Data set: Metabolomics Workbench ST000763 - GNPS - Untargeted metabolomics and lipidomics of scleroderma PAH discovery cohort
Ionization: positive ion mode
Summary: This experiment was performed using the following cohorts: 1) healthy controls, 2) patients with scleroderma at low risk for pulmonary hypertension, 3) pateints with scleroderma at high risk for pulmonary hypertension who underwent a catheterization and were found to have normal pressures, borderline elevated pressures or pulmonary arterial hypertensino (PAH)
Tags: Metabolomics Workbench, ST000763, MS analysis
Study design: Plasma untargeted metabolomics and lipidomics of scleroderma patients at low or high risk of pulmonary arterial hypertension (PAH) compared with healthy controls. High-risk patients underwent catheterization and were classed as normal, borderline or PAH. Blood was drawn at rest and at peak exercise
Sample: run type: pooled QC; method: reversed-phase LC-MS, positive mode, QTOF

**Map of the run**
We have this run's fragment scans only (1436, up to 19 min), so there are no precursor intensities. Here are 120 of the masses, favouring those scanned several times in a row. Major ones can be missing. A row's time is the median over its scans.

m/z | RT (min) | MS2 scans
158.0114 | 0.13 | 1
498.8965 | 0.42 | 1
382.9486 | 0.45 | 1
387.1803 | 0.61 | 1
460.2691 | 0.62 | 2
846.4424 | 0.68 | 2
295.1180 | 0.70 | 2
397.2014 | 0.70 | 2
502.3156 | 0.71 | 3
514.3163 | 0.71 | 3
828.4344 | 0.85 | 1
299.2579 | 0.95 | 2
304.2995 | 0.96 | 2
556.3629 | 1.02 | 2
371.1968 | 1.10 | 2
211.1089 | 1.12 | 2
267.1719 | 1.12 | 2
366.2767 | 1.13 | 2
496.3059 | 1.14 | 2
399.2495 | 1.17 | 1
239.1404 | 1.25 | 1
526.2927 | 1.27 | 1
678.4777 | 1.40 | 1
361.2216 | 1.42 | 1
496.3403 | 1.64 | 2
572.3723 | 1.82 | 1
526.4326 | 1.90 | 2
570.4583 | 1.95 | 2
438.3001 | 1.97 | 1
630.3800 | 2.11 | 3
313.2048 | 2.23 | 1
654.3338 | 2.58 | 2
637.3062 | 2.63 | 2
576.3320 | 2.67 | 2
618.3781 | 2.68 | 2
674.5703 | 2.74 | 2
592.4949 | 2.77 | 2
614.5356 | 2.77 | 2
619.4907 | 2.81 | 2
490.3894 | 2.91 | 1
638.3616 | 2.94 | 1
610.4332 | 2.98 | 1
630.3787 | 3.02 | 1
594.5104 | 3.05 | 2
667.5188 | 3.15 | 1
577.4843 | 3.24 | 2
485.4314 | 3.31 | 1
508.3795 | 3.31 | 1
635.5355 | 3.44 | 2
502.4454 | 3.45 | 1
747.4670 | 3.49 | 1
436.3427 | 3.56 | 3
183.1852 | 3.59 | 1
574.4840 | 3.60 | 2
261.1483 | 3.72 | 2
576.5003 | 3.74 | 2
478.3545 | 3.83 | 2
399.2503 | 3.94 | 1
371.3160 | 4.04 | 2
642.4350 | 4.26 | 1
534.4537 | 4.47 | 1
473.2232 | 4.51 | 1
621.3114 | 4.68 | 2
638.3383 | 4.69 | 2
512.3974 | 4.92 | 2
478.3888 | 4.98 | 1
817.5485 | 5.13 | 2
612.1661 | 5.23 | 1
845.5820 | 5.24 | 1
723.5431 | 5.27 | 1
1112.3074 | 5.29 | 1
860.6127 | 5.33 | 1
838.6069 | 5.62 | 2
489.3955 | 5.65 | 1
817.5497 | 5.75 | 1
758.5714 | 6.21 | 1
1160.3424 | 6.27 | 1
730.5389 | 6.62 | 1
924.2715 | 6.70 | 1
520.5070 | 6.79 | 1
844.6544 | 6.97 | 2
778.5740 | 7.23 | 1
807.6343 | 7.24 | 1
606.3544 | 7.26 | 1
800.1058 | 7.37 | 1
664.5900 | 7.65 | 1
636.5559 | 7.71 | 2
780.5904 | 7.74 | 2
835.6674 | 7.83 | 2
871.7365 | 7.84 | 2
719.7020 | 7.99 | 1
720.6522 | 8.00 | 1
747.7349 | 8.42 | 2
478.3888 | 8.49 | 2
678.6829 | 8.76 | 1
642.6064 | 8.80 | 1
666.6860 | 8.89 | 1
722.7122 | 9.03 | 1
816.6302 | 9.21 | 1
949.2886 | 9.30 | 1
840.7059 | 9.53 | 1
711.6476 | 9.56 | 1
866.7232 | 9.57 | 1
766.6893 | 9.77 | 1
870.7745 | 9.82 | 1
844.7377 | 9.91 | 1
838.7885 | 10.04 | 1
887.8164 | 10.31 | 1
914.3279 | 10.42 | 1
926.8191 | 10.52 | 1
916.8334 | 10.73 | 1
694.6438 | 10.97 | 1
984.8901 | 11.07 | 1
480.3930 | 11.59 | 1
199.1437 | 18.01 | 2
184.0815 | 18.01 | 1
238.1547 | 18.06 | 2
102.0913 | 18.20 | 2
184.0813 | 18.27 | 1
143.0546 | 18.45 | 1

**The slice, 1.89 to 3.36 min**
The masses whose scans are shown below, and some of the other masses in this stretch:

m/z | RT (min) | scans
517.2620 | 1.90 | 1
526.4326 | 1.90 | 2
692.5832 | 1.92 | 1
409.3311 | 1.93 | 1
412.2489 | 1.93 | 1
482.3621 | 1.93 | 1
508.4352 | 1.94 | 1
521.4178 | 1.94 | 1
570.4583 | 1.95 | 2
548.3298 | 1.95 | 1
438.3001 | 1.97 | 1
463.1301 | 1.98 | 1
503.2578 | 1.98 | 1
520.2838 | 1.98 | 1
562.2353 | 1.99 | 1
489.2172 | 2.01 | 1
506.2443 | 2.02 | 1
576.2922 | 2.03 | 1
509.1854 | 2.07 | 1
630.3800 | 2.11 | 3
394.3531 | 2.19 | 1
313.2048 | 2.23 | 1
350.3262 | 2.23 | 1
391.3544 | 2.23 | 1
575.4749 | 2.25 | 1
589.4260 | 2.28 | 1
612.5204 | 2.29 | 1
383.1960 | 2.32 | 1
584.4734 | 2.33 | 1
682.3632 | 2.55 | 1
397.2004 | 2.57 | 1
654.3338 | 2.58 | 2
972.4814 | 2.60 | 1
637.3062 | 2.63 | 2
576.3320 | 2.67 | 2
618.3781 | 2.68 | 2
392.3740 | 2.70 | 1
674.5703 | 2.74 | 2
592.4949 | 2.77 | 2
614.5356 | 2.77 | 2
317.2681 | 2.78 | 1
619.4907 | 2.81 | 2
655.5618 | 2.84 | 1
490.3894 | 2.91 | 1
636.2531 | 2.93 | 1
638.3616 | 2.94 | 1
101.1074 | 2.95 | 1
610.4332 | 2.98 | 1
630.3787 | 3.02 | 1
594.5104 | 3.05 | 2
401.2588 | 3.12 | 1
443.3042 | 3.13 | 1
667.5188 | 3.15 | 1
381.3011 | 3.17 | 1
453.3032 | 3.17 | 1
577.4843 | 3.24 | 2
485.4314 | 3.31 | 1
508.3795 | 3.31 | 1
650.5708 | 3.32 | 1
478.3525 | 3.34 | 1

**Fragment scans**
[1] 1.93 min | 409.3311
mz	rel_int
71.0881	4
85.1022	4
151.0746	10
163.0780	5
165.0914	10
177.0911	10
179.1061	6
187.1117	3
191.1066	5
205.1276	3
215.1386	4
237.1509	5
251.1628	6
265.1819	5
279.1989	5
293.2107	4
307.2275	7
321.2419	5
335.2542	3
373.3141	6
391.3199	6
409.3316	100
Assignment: Tentative composition C25H45O4+. This scan alone may not settle the call. Estimated probability 0.78.
Fragment ions: 85.1022 C6H13+; 151.0746 C9H11O2+; 165.0914 C10H13O2+; 177.0911 C11H13O2+; 179.1061 C11H15O2+; 187.1117 C13H15O+; 191.1066 C12H15O2+; 251.1628 C15H23O3+; 293.2107 C18H29O3+; 307.2275 C19H31O3+; 321.2419 C20H33O3+ (loss of C5H12O); 391.3199 C25H43O3+ (loss of H2O); 409.3316 precursor

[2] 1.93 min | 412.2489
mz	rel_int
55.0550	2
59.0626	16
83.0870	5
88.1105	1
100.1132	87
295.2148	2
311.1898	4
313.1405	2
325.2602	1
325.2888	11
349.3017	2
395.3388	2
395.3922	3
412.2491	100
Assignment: Low-mass fragments fit 100.1132 C6H14N+. Tentative formulas, best first: C25H34NO4+ 0.43.

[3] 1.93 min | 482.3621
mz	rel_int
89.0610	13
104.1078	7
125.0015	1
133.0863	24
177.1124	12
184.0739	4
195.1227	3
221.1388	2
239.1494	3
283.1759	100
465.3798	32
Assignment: Tentative composition C24H53NO6P+.

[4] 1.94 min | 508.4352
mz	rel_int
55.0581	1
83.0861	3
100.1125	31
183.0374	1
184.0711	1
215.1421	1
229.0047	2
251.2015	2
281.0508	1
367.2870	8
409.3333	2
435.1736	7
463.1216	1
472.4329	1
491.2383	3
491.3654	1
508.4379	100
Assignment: Low-mass fragments fit 100.1125 C6H14N+, 83.0861 C6H11+. Tentative formulas, best first: C31H58NO4+ 0.47.

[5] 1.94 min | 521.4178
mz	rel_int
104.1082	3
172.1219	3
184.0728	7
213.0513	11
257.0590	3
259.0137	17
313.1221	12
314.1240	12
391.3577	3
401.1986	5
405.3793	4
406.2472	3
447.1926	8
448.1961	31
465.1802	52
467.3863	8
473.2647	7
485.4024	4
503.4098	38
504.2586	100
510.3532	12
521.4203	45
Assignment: Tentative composition C32H57O5+. Much of the strong signal is not assigned to this ion.

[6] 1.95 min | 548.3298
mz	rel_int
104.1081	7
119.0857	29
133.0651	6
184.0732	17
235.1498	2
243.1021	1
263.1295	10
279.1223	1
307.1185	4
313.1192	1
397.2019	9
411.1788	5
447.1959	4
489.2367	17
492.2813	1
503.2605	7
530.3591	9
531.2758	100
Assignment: Low-mass fragments fit 119.0857 C9H11+, 104.1081 C5H14NO+.

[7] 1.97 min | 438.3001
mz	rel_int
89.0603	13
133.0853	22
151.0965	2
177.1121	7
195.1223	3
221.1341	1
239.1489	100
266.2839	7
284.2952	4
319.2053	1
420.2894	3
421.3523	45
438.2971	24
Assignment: Tentative composition C21H45NO6P+.

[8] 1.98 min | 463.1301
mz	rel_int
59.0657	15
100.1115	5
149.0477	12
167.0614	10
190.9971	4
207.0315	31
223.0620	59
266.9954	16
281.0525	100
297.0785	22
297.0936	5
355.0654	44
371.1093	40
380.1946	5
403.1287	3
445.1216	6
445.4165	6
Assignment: Likely siloxane background ion. Estimated probability 0.95.

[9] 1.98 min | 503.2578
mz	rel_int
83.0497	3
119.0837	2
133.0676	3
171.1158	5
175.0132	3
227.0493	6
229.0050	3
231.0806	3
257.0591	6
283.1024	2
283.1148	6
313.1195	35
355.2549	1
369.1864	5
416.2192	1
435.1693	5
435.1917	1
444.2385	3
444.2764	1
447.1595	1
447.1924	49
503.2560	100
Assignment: Neutral losses: C4H8 to 447.1924. Low-mass fragments fit 83.0497 C5H7O+. Tentative formulas, best first: C27H39N2O5S+ 0.16.

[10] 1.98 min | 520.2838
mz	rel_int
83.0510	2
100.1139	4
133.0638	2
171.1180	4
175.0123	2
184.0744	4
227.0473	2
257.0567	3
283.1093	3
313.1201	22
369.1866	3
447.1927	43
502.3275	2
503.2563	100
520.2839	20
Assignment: Neutral losses: NH3 to 503.2563. Tentative formulas, best first: C27H42N3O5S+ 0.48; C28H43NO6P+ 0.18; C30H38N3O5+ 0.11.

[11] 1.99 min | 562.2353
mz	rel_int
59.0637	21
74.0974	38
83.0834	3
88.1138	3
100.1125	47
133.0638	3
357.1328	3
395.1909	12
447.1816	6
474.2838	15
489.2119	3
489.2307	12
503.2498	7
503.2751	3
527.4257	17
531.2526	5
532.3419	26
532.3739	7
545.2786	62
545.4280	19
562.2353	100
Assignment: Low-mass fragments fit 100.1125 C6H14N+, 74.0974 C4H12N+.

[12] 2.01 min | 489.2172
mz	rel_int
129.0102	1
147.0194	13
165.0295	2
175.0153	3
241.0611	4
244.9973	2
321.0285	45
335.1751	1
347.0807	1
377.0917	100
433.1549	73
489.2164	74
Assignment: Tentative composition C23H39O7P2+. Another ion of the same compound would help confirm this. Estimated probability 0.80.
Fragment ions: 147.0194 C5H8O3P+; 321.0285 C11H15O7P2+; 377.0917 C15H23O7P2+; 433.1549 C19H31O7P2+ (loss of C4H8); 489.2164 precursor

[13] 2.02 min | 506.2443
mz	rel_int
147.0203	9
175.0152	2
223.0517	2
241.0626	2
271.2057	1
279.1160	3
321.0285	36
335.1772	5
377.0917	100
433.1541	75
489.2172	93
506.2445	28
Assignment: Likely formula C23H38O7P2 ([M+NH4]+, ion C23H42NO7P2+). Estimated probability 0.81.
Fragment ions: 147.0203 C5H8O3P+; 321.0285 C11H15O7P2+; 335.1772 C19H28O3P+; 377.0917 C15H23O7P2+; 433.1541 C19H31O7P2+ (loss of C4H11N); 489.2172 C23H39O7P2+ (loss of NH3); 506.2445 precursor
Chance of each structure for C23H38O7P2 [M+NH4]+: CC(C)(C)c1cc(C(C)(C)C)c(OP2OCC3(CO2)COP(=O)(O)OC3)c(C(C)(C)C)c1 (in silico), p=0.18; other, p=0.82

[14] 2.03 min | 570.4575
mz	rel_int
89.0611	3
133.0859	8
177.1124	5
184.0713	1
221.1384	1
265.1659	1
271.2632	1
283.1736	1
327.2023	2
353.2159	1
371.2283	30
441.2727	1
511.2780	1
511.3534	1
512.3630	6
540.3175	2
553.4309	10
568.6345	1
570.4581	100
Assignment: Likely formula C29H60O9 ([M+NH4]+, ion C29H64NO9+). Estimated probability 0.96.
Fragment ions: 133.0859 C6H13O3+; 177.1124 C8H17O4+; 327.2023 C14H31O8+; 371.2283 C16H35O9+; 553.4309 C29H61O9+ (loss of NH3); 570.4581 precursor
Chance of each structure for C29H60O9 [M+NH4]+: CCCCCCCCCCCC(C)OCCOCCOCCOCCOCCOCCOCCOCCO, p=0.23; CCCCCCCCCCCCCOCCOCCOCCOCCOCCOCCOCCOCCO, p=0.06; CCCCCCC(CCCCCC)OCCOCCOCCOCCOCCOCCOCCOCCO (in silico), p=0.03; other, p=0.68

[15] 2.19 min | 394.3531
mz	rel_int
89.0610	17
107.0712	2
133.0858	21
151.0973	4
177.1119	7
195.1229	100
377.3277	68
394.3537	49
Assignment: Likely formula C21H44O5 ([M+NH4]+, ion C21H48NO5+). Estimated probability 0.95.
Fragment ions: 151.0973 C6H15O4+; 195.1229 C8H19O5+; 377.3277 C21H45O5+ (loss of NH3); 394.3537 precursor
Chance of each structure for C21H44O5 [M+NH4]+: 2-[2-[2-(2-tridecoxyethoxy)ethoxy]ethoxy]ethanol, CCCCCCCCCCCCCOCCOCCOCCOCCO, p=0.26; 2-[2-[2-[2-(11-methyldodecoxy)ethoxy]ethoxy]ethoxy]ethanol, CC(C)CCCCCCCCCCOCCOCCOCCOCCO, p=0.03; other, p=0.71

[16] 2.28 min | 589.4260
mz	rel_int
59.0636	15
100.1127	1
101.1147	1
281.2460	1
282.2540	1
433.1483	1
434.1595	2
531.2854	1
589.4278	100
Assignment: Ion formula C30H62NaO9+; adduct and structure open. Another ion of the same compound would help confirm this.

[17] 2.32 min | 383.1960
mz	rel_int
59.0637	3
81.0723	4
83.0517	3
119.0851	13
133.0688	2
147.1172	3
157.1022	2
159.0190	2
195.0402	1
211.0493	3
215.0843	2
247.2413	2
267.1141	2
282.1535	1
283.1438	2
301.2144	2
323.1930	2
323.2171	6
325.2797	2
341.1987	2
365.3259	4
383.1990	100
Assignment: Low-mass fragments fit 157.1022 C12H13+, 147.1172 C11H15+, 119.0851 C9H11+.

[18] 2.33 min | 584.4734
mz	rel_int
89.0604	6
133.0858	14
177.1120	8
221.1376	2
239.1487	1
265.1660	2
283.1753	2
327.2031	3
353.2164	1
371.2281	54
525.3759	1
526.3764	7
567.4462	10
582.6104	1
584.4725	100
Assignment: [M+NH4]+ of C30H62O9; a weak lead is CCCCCCCCCCCCCCOCCOCCOCCOCCOCCOCCOCCOCCO or something close to it. Estimated probability 0.51.
Fragment ions: 89.0604 C4H9O2+; 133.0858 C6H13O3+; 177.1120 C8H17O4+; 283.1753 C12H27O7+; 327.2031 C14H31O8+; 371.2281 C16H35O9+; 567.4462 C30H63O9+ (loss of NH3); 584.4725 precursor
Chance of each structure for C30H62O9 [M+NH4]+: CCCCCCCCCCCCCCOCCOCCOCCOCCOCCOCCOCCOCCO, p=0.39; CCCCCCCCCCCCC(C)OCCOCCOCCOCCOCCOCCOCCOCCO (in silico), p=0.05; other, p=0.56

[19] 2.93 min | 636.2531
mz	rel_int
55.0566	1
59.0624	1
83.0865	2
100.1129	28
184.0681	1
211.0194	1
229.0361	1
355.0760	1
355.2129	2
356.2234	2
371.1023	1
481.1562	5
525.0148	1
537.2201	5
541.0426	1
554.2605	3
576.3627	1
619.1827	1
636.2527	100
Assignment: Low-mass fragments fit 100.1129 C6H14N+, 83.0865 C6H11+.

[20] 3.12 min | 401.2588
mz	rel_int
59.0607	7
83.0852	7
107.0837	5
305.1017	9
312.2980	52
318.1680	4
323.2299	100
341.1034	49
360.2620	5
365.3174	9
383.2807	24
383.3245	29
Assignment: Low-mass fragments fit 83.0852 C6H11+, 59.0607 C2H7N2+.

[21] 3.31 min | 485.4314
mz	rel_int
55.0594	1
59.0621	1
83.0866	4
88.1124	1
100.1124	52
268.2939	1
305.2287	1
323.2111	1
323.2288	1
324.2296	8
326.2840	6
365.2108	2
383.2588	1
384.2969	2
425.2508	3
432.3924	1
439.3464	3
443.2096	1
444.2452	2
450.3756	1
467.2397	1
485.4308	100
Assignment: Tentative composition C28H57N2O4+. This scan alone may not settle the call. Estimated probability 0.82.
Fragment ions: 83.0866 C6H11+; 100.1124 C6H14N+; 485.4308 precursor

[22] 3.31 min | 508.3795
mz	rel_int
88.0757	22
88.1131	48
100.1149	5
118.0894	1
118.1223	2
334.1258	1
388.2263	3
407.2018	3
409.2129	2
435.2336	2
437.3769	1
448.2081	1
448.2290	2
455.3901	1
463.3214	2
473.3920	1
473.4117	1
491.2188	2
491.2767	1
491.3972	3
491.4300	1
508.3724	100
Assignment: Low-mass fragments fit 88.1131 C5H14N+, 88.0757 C4H10NO+. Tentative formulas, best first: C33H50NO3+ 0.36.

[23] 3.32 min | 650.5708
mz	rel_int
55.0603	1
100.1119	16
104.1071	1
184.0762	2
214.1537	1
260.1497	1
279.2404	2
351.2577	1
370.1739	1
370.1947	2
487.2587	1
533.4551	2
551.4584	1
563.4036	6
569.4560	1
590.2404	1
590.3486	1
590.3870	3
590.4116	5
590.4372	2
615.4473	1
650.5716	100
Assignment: Tentative composition C40H76NO5+. Estimated probability 0.52.
Fragment ions: 100.1119 C6H14N+; 104.1071 C5H14NO+; 184.0762 C12H10NO+; 260.1497 C12H22NO5+; 533.4551 C34H61O4+; 650.5716 precursor

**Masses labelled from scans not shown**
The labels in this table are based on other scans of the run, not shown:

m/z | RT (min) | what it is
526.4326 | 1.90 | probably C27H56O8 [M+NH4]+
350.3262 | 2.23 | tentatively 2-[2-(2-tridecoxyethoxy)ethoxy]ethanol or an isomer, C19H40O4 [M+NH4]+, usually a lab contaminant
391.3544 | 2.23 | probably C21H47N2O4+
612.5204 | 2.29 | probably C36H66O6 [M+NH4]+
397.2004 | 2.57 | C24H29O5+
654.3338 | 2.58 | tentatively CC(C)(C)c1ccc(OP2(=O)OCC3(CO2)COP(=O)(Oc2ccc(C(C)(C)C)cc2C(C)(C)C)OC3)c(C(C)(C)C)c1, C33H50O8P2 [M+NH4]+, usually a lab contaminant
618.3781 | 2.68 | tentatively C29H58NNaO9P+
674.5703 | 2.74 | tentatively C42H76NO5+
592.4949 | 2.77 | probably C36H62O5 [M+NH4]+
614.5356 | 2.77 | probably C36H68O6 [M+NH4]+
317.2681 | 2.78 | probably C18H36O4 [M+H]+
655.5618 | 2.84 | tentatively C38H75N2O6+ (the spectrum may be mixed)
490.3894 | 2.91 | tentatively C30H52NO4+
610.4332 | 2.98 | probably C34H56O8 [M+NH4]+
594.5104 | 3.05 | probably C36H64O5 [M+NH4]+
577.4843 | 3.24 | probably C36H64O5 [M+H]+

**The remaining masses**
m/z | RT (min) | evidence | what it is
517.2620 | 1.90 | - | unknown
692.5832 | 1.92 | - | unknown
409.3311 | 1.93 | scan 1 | tentatively C25H45O4+
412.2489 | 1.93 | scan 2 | unknown
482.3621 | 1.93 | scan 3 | tentatively C24H53NO6P+
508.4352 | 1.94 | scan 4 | unknown
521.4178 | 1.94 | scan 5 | tentatively C32H57O5+ (the spectrum may be mixed)
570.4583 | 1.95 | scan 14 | probably C29H60O9 [M+NH4]+
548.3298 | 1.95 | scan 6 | unknown
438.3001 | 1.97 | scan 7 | tentatively C21H45NO6P+
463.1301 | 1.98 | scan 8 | probably a siloxane background ion
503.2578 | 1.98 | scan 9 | unknown
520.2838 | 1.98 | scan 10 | unknown
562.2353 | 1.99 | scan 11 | unknown
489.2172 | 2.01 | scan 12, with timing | probably [M+H]+ of the molecule that gives 506.2443 (C23H38O7P2)
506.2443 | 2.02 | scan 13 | probably C23H38O7P2 [M+NH4]+
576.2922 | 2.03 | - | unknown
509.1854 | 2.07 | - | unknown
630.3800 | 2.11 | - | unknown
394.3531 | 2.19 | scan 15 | probably C21H44O5 [M+NH4]+
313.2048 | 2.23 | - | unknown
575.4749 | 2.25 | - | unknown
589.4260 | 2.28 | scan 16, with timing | probably [M+Na]+ of the molecule that gives 584.4734 (tentatively CCCCCCCCCCCCCCOCCOCCOCCOCCOCCOCCOCCOCCO or an isomer), usually a lab contaminant
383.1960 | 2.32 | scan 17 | unknown
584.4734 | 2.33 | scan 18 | tentatively CCCCCCCCCCCCCCOCCOCCOCCOCCOCCOCCOCCOCCO or an isomer, C30H62O9 [M+NH4]+, usually a lab contaminant
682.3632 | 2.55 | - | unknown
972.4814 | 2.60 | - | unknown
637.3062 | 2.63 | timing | probably [M+H]+ of the molecule that gives 654.3338 (C33H50O8P2), usually a lab contaminant
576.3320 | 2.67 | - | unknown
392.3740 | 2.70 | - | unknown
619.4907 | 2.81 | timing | probably [M+Na]+ of the molecule that gives 614.5356 (C36H68O6)
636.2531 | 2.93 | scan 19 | unknown
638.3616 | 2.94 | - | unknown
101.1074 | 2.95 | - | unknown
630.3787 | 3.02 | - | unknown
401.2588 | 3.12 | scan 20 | unknown
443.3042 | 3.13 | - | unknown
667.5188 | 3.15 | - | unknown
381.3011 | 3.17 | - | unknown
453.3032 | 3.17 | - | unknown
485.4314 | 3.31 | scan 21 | tentatively C28H57N2O4+
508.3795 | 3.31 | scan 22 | unknown
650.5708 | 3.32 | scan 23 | tentatively C40H76NO5+
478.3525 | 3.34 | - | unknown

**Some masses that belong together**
- At 2.02 min, 2 masses probably come from one molecule, C23H38O7P2: 506.2443 [M+NH4]+ and 489.2172 [M+H]+.
- At 2.33 min, 2 masses probably come from one molecule, tentatively CCCCCCCCCCCCCCOCCOCCOCCOCCOCCOCCOCCOCCO or an isomer (C30H62O9), usually a lab contaminant: 584.4734 [M+NH4]+ and 589.4260 [M+Na]+.
- At 2.58 min, 2 masses probably come from one molecule, tentatively CC(C)(C)c1ccc(OP2(=O)OCC3(CO2)COP(=O)(Oc2ccc(C(C)(C)C)cc2C(C)(C)C)OC3)c(C(C)(C)C)c1 (C33H50O8P2), usually a lab contaminant: 654.3338 [M+NH4]+ and 637.3062 [M+H]+.
- At 2.77 min, 2 masses probably come from one molecule, C36H68O6: 614.5356 [M+NH4]+ and 619.4907 [M+Na]+.